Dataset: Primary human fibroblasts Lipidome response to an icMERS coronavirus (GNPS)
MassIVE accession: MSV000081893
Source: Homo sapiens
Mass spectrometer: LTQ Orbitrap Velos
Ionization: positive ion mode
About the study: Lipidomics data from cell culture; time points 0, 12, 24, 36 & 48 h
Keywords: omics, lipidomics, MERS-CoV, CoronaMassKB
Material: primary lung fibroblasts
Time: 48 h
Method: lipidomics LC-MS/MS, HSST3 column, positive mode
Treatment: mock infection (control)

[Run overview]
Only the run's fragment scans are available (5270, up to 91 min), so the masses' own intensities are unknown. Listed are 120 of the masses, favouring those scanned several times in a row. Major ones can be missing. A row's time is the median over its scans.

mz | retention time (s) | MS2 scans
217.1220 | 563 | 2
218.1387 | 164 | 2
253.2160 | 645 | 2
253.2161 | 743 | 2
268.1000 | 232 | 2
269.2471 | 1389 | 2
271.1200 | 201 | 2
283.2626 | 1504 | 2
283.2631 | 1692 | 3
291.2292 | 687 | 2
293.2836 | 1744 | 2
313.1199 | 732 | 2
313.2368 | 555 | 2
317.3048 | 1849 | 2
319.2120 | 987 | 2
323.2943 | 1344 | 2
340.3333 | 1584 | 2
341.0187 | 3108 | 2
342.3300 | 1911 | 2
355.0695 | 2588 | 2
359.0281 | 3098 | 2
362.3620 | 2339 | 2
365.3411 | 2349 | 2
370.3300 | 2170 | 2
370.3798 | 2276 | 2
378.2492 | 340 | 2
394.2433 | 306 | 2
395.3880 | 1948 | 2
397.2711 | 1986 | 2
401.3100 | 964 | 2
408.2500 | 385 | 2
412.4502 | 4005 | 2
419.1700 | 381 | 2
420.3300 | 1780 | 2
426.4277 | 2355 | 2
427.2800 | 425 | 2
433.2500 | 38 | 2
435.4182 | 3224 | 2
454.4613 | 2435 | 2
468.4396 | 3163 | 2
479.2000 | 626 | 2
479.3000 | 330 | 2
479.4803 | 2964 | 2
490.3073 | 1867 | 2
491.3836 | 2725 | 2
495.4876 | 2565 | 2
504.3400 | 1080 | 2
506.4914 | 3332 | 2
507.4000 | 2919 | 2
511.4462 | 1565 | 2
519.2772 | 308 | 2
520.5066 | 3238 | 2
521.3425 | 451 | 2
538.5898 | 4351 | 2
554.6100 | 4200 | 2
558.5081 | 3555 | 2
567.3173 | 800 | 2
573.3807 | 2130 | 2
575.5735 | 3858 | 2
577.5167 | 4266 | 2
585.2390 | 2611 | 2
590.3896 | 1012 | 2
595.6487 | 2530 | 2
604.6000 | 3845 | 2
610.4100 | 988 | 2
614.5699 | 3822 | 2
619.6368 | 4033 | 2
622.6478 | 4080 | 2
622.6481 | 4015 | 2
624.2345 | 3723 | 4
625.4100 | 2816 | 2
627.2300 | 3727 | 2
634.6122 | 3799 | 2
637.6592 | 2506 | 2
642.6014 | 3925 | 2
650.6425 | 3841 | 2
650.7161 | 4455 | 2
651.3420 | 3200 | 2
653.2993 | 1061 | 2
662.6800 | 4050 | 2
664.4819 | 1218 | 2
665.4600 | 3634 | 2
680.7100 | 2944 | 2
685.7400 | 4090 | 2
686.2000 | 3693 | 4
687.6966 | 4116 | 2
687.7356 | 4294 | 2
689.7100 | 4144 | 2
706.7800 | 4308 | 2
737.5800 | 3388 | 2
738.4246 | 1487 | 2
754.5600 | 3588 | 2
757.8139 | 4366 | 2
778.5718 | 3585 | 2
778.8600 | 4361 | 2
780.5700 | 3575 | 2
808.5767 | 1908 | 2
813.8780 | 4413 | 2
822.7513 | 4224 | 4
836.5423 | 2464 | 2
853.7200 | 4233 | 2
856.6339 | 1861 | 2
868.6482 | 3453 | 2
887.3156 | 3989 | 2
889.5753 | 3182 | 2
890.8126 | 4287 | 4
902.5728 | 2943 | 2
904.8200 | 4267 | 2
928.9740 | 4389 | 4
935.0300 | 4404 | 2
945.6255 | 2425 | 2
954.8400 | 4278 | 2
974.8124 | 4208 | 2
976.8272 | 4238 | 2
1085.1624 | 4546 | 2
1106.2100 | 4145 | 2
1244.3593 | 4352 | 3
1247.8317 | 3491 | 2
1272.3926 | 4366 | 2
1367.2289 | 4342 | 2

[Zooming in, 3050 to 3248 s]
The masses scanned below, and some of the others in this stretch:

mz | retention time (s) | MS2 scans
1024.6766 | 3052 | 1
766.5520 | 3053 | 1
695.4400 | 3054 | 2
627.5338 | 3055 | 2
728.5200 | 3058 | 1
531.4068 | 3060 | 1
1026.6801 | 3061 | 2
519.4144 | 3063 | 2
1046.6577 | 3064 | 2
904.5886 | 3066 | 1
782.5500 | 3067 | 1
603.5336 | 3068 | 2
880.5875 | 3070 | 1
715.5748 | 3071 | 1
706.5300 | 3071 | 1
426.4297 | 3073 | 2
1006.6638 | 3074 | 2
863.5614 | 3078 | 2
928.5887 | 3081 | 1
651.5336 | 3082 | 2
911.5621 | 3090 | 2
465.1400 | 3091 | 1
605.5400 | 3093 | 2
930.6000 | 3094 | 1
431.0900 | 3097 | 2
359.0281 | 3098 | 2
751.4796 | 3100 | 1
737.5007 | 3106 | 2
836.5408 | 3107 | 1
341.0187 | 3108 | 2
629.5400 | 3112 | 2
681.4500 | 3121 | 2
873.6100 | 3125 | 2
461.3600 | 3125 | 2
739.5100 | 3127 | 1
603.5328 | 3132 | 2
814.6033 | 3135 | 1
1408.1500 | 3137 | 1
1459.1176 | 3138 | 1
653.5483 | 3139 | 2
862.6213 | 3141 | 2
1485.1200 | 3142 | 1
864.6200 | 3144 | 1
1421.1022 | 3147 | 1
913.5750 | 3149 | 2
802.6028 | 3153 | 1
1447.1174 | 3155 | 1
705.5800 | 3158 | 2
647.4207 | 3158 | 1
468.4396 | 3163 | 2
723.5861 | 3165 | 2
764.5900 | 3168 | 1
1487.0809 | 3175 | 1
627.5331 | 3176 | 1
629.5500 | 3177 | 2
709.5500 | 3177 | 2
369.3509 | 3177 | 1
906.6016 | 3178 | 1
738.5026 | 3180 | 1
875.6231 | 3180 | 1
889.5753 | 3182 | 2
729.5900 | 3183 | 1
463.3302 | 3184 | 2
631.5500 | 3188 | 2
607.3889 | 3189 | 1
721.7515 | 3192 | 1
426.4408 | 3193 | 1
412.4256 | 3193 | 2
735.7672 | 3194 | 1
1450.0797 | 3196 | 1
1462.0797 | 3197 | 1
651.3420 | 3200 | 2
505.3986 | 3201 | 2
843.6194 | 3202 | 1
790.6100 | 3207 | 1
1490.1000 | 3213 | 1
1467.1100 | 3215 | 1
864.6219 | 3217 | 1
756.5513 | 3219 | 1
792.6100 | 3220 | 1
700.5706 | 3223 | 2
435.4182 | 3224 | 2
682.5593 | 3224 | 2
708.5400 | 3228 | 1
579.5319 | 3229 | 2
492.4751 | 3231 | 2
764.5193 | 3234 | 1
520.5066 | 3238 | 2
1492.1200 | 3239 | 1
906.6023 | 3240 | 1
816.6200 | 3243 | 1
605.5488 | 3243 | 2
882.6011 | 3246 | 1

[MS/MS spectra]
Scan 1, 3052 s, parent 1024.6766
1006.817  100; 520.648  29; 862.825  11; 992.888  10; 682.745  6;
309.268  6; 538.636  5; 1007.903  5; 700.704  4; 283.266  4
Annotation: Best ion formula, uncertain: C52H98NO18+. This ion alone may not settle the call. Some main peaks are unassigned, so the spectrum may be mixed.

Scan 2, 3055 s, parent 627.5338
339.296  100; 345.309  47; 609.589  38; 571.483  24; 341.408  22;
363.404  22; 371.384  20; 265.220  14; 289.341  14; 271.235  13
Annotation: Ion formula C41H71O4+; adduct and structure open. This scan alone may not settle the call.

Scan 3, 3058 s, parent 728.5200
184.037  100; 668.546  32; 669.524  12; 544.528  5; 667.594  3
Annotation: A weak lead: PC 32:3, C40H74NO8P, [M+H]+.
Annotated peaks:
- 184.037 = C4H11NO5P+
- 544.528 = C33H70NO4+

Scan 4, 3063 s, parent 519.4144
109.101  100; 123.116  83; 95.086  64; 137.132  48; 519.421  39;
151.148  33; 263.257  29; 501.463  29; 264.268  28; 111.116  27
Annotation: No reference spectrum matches. Tentative formulas, best first: C31H55N2O4+ 0.12. Fragments with one fitting formula: 151.148 C11H19+, 137.132 C10H17+, 123.116 C9H15+, 111.116 C8H15+, 109.101 C8H13+, 95.086 C7H11+.

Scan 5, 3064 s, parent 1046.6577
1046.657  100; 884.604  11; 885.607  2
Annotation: C52H97NNaO18+; most likely C52H97NO18 as [M+Na]+. No structure assigned.
Annotated peaks:
- 884.604 = C46H87NNaO13+
- 1046.657 = precursor
Possible structures for C52H97NO18 [M+Na]+ (probability):
- CCCCCCCCCCCCCC=CC(O)C(COC1OC(CO)C(OC2OC(CO)C(OC3OC(CO)C(O)C(O)C3O)C(O)C2O)C(O)C1O)NC(=O)CCCCCCCCCCCCCCC 0.11
- iGb3Cer d18:1/16:0, CCCCCCCCCCCCCC=CC(O)C(COC1OC(CO)C(OC2OC(CO)C(O)C(OC3OC(CO)C(O)C(O)C3O)C2O)C(O)C1O)NC(=O)CCCCCCCCCCCCCCC 0.07
- something else 0.82

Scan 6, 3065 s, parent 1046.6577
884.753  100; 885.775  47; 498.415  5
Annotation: Best ion formula, uncertain: C52H97NNaO18+. This scan alone may not settle the call.

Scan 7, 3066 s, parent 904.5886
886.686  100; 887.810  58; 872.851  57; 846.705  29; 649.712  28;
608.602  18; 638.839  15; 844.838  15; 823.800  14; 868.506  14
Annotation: Best ion formula, uncertain: C47H87NO13P+. Some main peaks are unassigned, so the spectrum may be mixed.

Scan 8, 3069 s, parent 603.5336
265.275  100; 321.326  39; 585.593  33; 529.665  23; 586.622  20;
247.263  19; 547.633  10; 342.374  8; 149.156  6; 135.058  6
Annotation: Ion formula C39H71O4+; adduct and structure open. This scan alone may not settle the call.

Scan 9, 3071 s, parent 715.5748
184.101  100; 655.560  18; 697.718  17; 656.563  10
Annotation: A weak lead: SM 35:2;O2, C40H79N2O6P, [M+H]+.

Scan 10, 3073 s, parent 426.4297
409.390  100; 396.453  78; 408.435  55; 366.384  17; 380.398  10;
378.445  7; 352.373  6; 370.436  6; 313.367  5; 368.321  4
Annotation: Best ion formula, uncertain: C27H56NO2+.

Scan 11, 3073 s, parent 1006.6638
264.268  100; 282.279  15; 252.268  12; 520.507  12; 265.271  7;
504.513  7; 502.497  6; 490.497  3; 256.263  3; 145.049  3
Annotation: C52H96NO17+; most likely C52H97NO18 as [M+H-H2O]+. No structure assigned.
Annotated peaks:
- 252.268 = C17H34N+
- 264.268 = C18H34N+
- 282.279 = C18H36NO+
- 502.497 = C34H64NO+
- 504.513 = C34H66NO+
Possible structures for C52H97NO18 [M+H-H2O]+ (probability):
- CCCCCCCCCCCCCC=CC(O)C(COC1OC(CO)C(OC2OC(CO)C(OC3OC(CO)C(O)C(O)C3O)C(O)C2O)C(O)C1O)NC(=O)CCCCCCCCCCCCCCC 0.24
- iGb3Cer d18:1/16:0, CCCCCCCCCCCCCC=CC(O)C(COC1OC(CO)C(OC2OC(CO)C(O)C(OC3OC(CO)C(O)C(O)C3O)C2O)C(O)C1O)NC(=O)CCCCCCCCCCCCCCC 0.06
- CCCCCCCCCCCCCC=CC(O)C(COC1OC(COC2OC(COC3OC(CO)C(O)C(O)C3O)C(O)C(O)C2O)C(O)C(O)C1O)NC(=O)CCCCCCCCCCCCCCC 0.04
- something else 0.66

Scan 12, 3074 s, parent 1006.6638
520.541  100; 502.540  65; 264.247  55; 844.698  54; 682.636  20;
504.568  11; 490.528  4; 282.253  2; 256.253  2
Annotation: Ion formula C52H96NO17+; adduct and structure open. This scan alone may not settle the call. Some main peaks are unassigned, so the spectrum may be mixed.

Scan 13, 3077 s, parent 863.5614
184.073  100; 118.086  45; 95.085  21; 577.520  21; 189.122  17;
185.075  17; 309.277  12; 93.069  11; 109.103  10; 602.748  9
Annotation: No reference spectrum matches. No formula scored well. Fragments with one fitting formula: 118.086 C5H12NO2+, 95.085 C7H11+.

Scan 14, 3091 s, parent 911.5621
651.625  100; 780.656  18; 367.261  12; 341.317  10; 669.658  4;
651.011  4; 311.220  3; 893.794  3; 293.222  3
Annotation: Ion formula C49H84O13P+; adduct and structure open. This scan alone may not settle the call. Some main peaks are unassigned, so the spectrum may be mixed.

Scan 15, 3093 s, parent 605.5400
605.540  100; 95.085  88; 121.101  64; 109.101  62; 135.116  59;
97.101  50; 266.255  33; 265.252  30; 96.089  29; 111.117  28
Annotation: Best ion formula, uncertain: C39H71O4+.

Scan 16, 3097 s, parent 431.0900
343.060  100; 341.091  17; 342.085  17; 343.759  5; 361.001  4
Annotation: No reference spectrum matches. Tentative formulas, best first: C26H16NaO5+ 0.10.

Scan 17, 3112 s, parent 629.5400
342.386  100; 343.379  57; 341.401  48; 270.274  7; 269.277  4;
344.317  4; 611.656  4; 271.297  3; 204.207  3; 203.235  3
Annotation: Best ion formula, uncertain: C41H71O4+. What was isolated is the M+2 isotope of that ion.

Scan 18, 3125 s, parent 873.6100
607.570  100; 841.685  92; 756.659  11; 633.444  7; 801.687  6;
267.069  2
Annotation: A weak lead: PC 42:9, C50H82NO8P, [M+NH4]+. Some main peaks are unassigned, so the spectrum may be mixed.

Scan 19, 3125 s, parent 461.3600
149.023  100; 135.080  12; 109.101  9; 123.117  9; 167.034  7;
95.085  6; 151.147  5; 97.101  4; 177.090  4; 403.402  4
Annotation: C29H49O4+; most likely C29H48O4 as [M+H]+. No structure assigned. Likely class: Benzene and substituted derivatives.
Annotated peaks:
- 95.085 = C7H11+
- 97.101 = C7H13+
- 109.101 = C8H13+
- 123.117 = C9H15+
- 135.080 = C9H11O+
- 149.023 = C8H5O3+
- 151.147 = C11H19+
- 167.034 = C8H7O4+
Possible structures for C29H48O4 [M+H]+ (probability):
- 1-O-decyl 2-O-undecyl benzene-1,2-dicarboxylate, CCCCCCCCCCCOC(=O)c1ccccc1C(=O)OCCCCCCCCCC 0.25
- CCCCCCCCCCCCCCOC(=O)c1ccccc1C(=O)OC(C(C)C)C(C)C 0.04
- 2-O-heptan-2-yl 1-O-tetradecyl benzene-1,2-dicarboxylate, CCCCCCCCCCCCCCOC(=O)c1ccccc1C(=O)OC(C)CCCCC 0.03
- 1-O-decyl 2-O-(9-methyldecyl) benzene-1,2-dicarboxylate, CCCCCCCCCCOC(=O)c1ccccc1C(=O)OCCCCCCCCC(C)C 0.03
- something else 0.65

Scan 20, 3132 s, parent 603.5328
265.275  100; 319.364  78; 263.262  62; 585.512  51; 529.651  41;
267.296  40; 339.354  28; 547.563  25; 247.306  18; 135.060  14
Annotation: Best ion formula, uncertain: C39H71O4+. This scan alone may not settle the call.

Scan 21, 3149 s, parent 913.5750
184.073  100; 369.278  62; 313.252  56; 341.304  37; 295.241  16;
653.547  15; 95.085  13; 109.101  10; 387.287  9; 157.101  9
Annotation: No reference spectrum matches. No formula scored well. Fragments with one fitting formula: 157.101 C12H13+, 109.101 C8H13+, 95.085 C7H11+.

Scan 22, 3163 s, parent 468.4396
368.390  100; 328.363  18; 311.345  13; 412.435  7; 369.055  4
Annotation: Best ion formula, uncertain: C29H58NO3+.
Annotated peaks:
- 368.390 = C24H50NO+

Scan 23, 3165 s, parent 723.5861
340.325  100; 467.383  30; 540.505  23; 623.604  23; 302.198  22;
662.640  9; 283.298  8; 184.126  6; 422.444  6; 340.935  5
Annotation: Best ion formula, uncertain: C42H79N2O7+. This scan alone may not settle the call.

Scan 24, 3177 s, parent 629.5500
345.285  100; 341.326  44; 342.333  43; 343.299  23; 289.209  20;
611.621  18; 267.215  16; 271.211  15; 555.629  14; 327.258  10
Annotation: Best ion formula, uncertain: C41H73O4+. This scan alone may not settle the call.

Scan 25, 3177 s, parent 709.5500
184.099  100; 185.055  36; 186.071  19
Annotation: A weak lead: PC 29:0, C37H74NO8P, [M+NH4]+. This scan alone may not settle the call.
Annotated peaks:
- 185.055 = C7H9N2O4+

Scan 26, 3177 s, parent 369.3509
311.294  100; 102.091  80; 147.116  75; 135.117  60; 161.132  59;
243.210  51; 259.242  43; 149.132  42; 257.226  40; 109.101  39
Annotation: Ion formula C27H45+; adduct and structure open. Likely class: Steroids and steroid derivatives.
Annotated peaks:
- 109.101 = C8H13+
- 135.117 = C10H15+
- 147.116 = C11H15+
- 149.132 = C11H17+
- 161.132 = C12H17+
- 243.210 = C18H27+
- 257.226 = C19H29+
- 259.242 = C19H31+

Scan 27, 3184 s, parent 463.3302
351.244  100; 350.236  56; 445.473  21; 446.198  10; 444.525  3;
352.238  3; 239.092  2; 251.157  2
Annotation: [M+H]+ of C30H42N2O2; a weak lead is 1,4-bis(octylamino)anthracene-9,10-dione, CCCCCCCCNc1ccc(NCCCCCCCC)c2c1C(=O)c1ccccc1C2=O or something close to it. Likely class: Anthracenes. This scan alone may not settle the call.
Annotated peaks:
- 351.244 = C23H31N2O+
Possible structures for C30H42N2O2 [M+H]+ (probability):
- 1,4-bis(octylamino)anthracene-9,10-dione, CCCCCCCCNc1ccc(NCCCCCCCC)c2c1C(=O)c1ccccc1C2=O 0.23
- 1,4-bis(2-ethylhexylamino)anthracene-9,10-dione, CCCCC(CC)CNc1ccc(NCC(CC)CCCC)c2c1C(=O)c1ccccc1C2=O 0.23
- something else 0.54

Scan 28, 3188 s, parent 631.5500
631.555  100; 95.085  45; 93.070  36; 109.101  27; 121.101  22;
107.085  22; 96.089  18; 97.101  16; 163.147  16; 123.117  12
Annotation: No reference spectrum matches. No formula scored well. Fragments with one fitting formula: 163.147 C12H19+, 123.117 C9H15+, 121.101 C9H13+, 109.101 C8H13+, 107.085 C8H11+, 97.101 C7H13+, 95.085 C7H11+, 93.070 C7H9+.

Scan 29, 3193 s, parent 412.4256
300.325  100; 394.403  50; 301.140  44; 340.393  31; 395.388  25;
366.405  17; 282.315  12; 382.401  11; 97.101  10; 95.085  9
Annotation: Best ion formula, uncertain: C25H54N3O+. This scan alone may not settle the call.

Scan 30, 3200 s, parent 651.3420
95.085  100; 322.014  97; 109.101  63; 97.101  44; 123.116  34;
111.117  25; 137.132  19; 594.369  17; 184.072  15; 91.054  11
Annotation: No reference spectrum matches. No formula scored well. Fragments with one fitting formula: 137.132 C10H17+, 123.116 C9H15+, 111.117 C8H15+, 109.101 C8H13+, 97.101 C7H13+, 95.085 C7H11+, 91.054 C7H7+.

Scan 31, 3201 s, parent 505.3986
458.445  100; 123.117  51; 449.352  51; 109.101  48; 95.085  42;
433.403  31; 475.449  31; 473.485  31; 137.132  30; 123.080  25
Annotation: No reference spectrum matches. No formula scored well. Fragments with one fitting formula: 137.132 C10H17+, 123.117 C9H15+, 109.101 C8H13+, 95.085 C7H11+.

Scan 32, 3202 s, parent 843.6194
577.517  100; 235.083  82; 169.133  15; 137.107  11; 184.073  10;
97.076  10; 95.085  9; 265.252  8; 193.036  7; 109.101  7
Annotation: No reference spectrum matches. No formula scored well. Fragments with one fitting formula: 137.107 C8H13N2+, 109.101 C8H13+, 97.076 C5H9N2+, 95.085 C7H11+.

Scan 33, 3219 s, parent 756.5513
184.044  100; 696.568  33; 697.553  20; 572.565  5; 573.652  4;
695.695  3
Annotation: Best ion formula, uncertain: C42H79NO8P+.

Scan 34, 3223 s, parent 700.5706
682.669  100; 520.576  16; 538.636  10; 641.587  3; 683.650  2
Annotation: Best ion formula, uncertain: C40H78NO8+. Some main peaks are unassigned, so the spectrum may be mixed.

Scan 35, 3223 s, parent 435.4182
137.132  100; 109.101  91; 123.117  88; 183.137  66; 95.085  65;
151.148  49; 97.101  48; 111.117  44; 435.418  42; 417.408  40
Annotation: Ion formula C29H55O2+; adduct and structure open.
Annotated peaks:
- 95.085 = C7H11+
- 97.101 = C7H13+
- 109.101 = C8H13+
- 111.117 = C8H15+
- 123.117 = C9H15+
- 137.132 = C10H17+
- 151.148 = C11H19+
- 183.137 = C11H19O2+
- 417.408 = C29H53O+ loss of H2O
- 435.418 = precursor

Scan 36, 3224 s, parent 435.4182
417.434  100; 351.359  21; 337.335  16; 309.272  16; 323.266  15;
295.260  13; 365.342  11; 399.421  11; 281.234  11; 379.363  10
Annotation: Ion formula C29H55O2+; adduct and structure open. This scan alone may not settle the call. Some main peaks are unassigned, so the spectrum may be mixed.

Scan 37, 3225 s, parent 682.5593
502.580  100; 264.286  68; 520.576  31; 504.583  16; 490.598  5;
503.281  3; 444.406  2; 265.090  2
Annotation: Ion formula C40H76NO7+; adduct and structure open. This scan alone may not settle the call. Some main peaks are unassigned, so the spectrum may be mixed.

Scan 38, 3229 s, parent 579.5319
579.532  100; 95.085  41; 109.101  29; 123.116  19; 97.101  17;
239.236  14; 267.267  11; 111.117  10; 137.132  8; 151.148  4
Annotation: Best ion formula, uncertain: C37H71O4+.
Annotated peaks:
- 95.085 = C7H11+
- 97.101 = C7H13+
- 109.101 = C8H13+
- 111.117 = C8H15+
- 123.116 = C9H15+
- 137.132 = C10H17+
- 151.148 = C11H19+
- 239.236 = C16H31O+
- 267.267 = C18H35O+
- 579.532 = precursor

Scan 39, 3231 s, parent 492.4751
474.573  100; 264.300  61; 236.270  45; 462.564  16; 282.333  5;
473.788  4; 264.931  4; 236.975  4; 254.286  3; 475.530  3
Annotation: Ion formula C32H62NO2+; adduct and structure open. This scan alone may not settle the call. Some main peaks are unassigned, so the spectrum may be mixed.

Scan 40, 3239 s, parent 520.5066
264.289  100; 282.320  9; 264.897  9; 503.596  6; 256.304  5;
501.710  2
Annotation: Ion formula C34H66NO2+; adduct and structure open. This scan alone may not settle the call. Some main peaks are unassigned, so the spectrum may be mixed.

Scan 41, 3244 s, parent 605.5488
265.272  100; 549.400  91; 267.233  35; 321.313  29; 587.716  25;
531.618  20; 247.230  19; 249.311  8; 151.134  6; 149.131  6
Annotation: Best ion formula, uncertain: C39H73O4+.

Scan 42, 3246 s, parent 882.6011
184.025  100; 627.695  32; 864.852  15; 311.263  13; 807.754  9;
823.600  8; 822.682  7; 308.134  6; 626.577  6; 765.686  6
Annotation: Best ion formula, uncertain: C52H85NO8P+. This scan alone may not settle the call.

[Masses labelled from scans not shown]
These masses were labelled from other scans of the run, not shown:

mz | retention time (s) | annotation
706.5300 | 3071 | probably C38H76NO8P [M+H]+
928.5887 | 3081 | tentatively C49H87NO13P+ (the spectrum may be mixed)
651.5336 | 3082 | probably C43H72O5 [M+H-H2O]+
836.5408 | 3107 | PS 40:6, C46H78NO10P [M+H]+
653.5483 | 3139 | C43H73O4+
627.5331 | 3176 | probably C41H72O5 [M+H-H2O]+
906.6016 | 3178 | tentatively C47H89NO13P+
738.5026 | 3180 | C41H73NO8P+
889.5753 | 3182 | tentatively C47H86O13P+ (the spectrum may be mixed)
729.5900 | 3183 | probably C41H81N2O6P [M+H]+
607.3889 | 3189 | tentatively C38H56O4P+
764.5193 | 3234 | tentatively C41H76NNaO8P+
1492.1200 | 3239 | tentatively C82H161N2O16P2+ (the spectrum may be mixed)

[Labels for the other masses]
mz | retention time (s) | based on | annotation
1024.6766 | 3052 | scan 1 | tentatively C52H98NO18+ (the spectrum may be mixed)
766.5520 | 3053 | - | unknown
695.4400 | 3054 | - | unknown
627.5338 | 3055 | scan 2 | probably C41H71O4+
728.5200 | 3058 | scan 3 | tentatively PC 32:3, C40H74NO8P [M+H]+
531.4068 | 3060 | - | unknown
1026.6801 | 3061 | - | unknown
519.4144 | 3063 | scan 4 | unknown
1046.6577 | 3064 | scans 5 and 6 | probably C52H97NO18 [M+Na]+
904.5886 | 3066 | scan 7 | tentatively C47H87NO13P+ (the spectrum may be mixed)
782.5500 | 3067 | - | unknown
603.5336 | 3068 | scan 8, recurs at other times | probably C39H71O4+ (perhaps background, or a peak's tail)
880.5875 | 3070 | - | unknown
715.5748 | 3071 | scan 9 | tentatively SM 35:2;O2, C40H79N2O6P [M+H]+
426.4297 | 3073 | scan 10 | tentatively C27H56NO2+
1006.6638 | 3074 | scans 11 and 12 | probably C52H97NO18 [M+H-H2O]+
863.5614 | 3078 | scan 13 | unknown
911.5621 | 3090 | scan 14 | probably C49H84O13P+ (the spectrum may be mixed)
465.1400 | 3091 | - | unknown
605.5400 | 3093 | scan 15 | perhaps an isotope peak of C39H71O4+
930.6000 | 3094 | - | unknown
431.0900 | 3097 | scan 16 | unknown
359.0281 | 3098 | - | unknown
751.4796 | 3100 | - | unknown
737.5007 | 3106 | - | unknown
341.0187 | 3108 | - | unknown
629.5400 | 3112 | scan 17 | perhaps an isotope peak of C41H71O4+
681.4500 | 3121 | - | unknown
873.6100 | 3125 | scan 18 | tentatively PC 42:9, C50H82NO8P [M+NH4]+ (the spectrum may be mixed)
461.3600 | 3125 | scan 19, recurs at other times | probably C29H48O4 [M+H]+ (perhaps background, or a peak's tail)
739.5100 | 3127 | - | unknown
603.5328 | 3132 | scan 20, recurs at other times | tentatively C39H71O4+ (perhaps background, or a peak's tail)
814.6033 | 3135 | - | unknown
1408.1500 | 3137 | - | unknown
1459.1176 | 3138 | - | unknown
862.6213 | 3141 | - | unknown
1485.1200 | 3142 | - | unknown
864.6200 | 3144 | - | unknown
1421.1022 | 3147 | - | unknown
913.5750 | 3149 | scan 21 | unknown
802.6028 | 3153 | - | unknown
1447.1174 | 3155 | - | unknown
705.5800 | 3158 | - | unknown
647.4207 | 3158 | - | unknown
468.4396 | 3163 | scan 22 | tentatively C29H58NO3+
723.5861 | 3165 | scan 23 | tentatively C42H79N2O7+
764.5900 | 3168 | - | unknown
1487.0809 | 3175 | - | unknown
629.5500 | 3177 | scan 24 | tentatively C41H73O4+
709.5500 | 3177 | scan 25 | tentatively PC 29:0, C37H74NO8P [M+NH4]+
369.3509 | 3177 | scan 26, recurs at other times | C27H45+ (perhaps background, or a peak's tail)
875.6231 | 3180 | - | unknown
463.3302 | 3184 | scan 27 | tentatively 1,4-bis(octylamino)anthracene-9,10-dione or an isomer, C30H42N2O2 [M+H]+, usually a lab contaminant
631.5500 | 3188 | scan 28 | unknown
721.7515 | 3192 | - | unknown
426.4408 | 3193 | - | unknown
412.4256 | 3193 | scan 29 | tentatively C25H54N3O+
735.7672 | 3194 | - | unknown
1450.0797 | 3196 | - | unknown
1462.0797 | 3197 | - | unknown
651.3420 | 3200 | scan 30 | unknown
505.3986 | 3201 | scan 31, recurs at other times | unknown (perhaps background, or a peak's tail)
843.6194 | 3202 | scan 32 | unknown
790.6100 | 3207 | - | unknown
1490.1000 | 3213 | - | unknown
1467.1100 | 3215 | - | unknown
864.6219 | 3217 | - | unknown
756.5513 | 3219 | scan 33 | tentatively C42H79NO8P+
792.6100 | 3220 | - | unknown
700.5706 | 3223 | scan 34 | tentatively C40H78NO8+ (the spectrum may be mixed)
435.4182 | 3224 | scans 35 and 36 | C29H55O2+
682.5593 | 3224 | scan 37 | probably C40H76NO7+ (the spectrum may be mixed)
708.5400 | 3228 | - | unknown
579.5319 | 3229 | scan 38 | tentatively C37H71O4+
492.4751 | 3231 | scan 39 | probably C32H62NO2+ (the spectrum may be mixed)
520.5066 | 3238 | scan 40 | probably C34H66NO2+ (the spectrum may be mixed)
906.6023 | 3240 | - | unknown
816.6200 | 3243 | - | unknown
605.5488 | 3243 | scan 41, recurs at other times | tentatively C39H73O4+ (perhaps background, or a peak's tail)
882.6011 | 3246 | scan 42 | tentatively C52H85NO8P+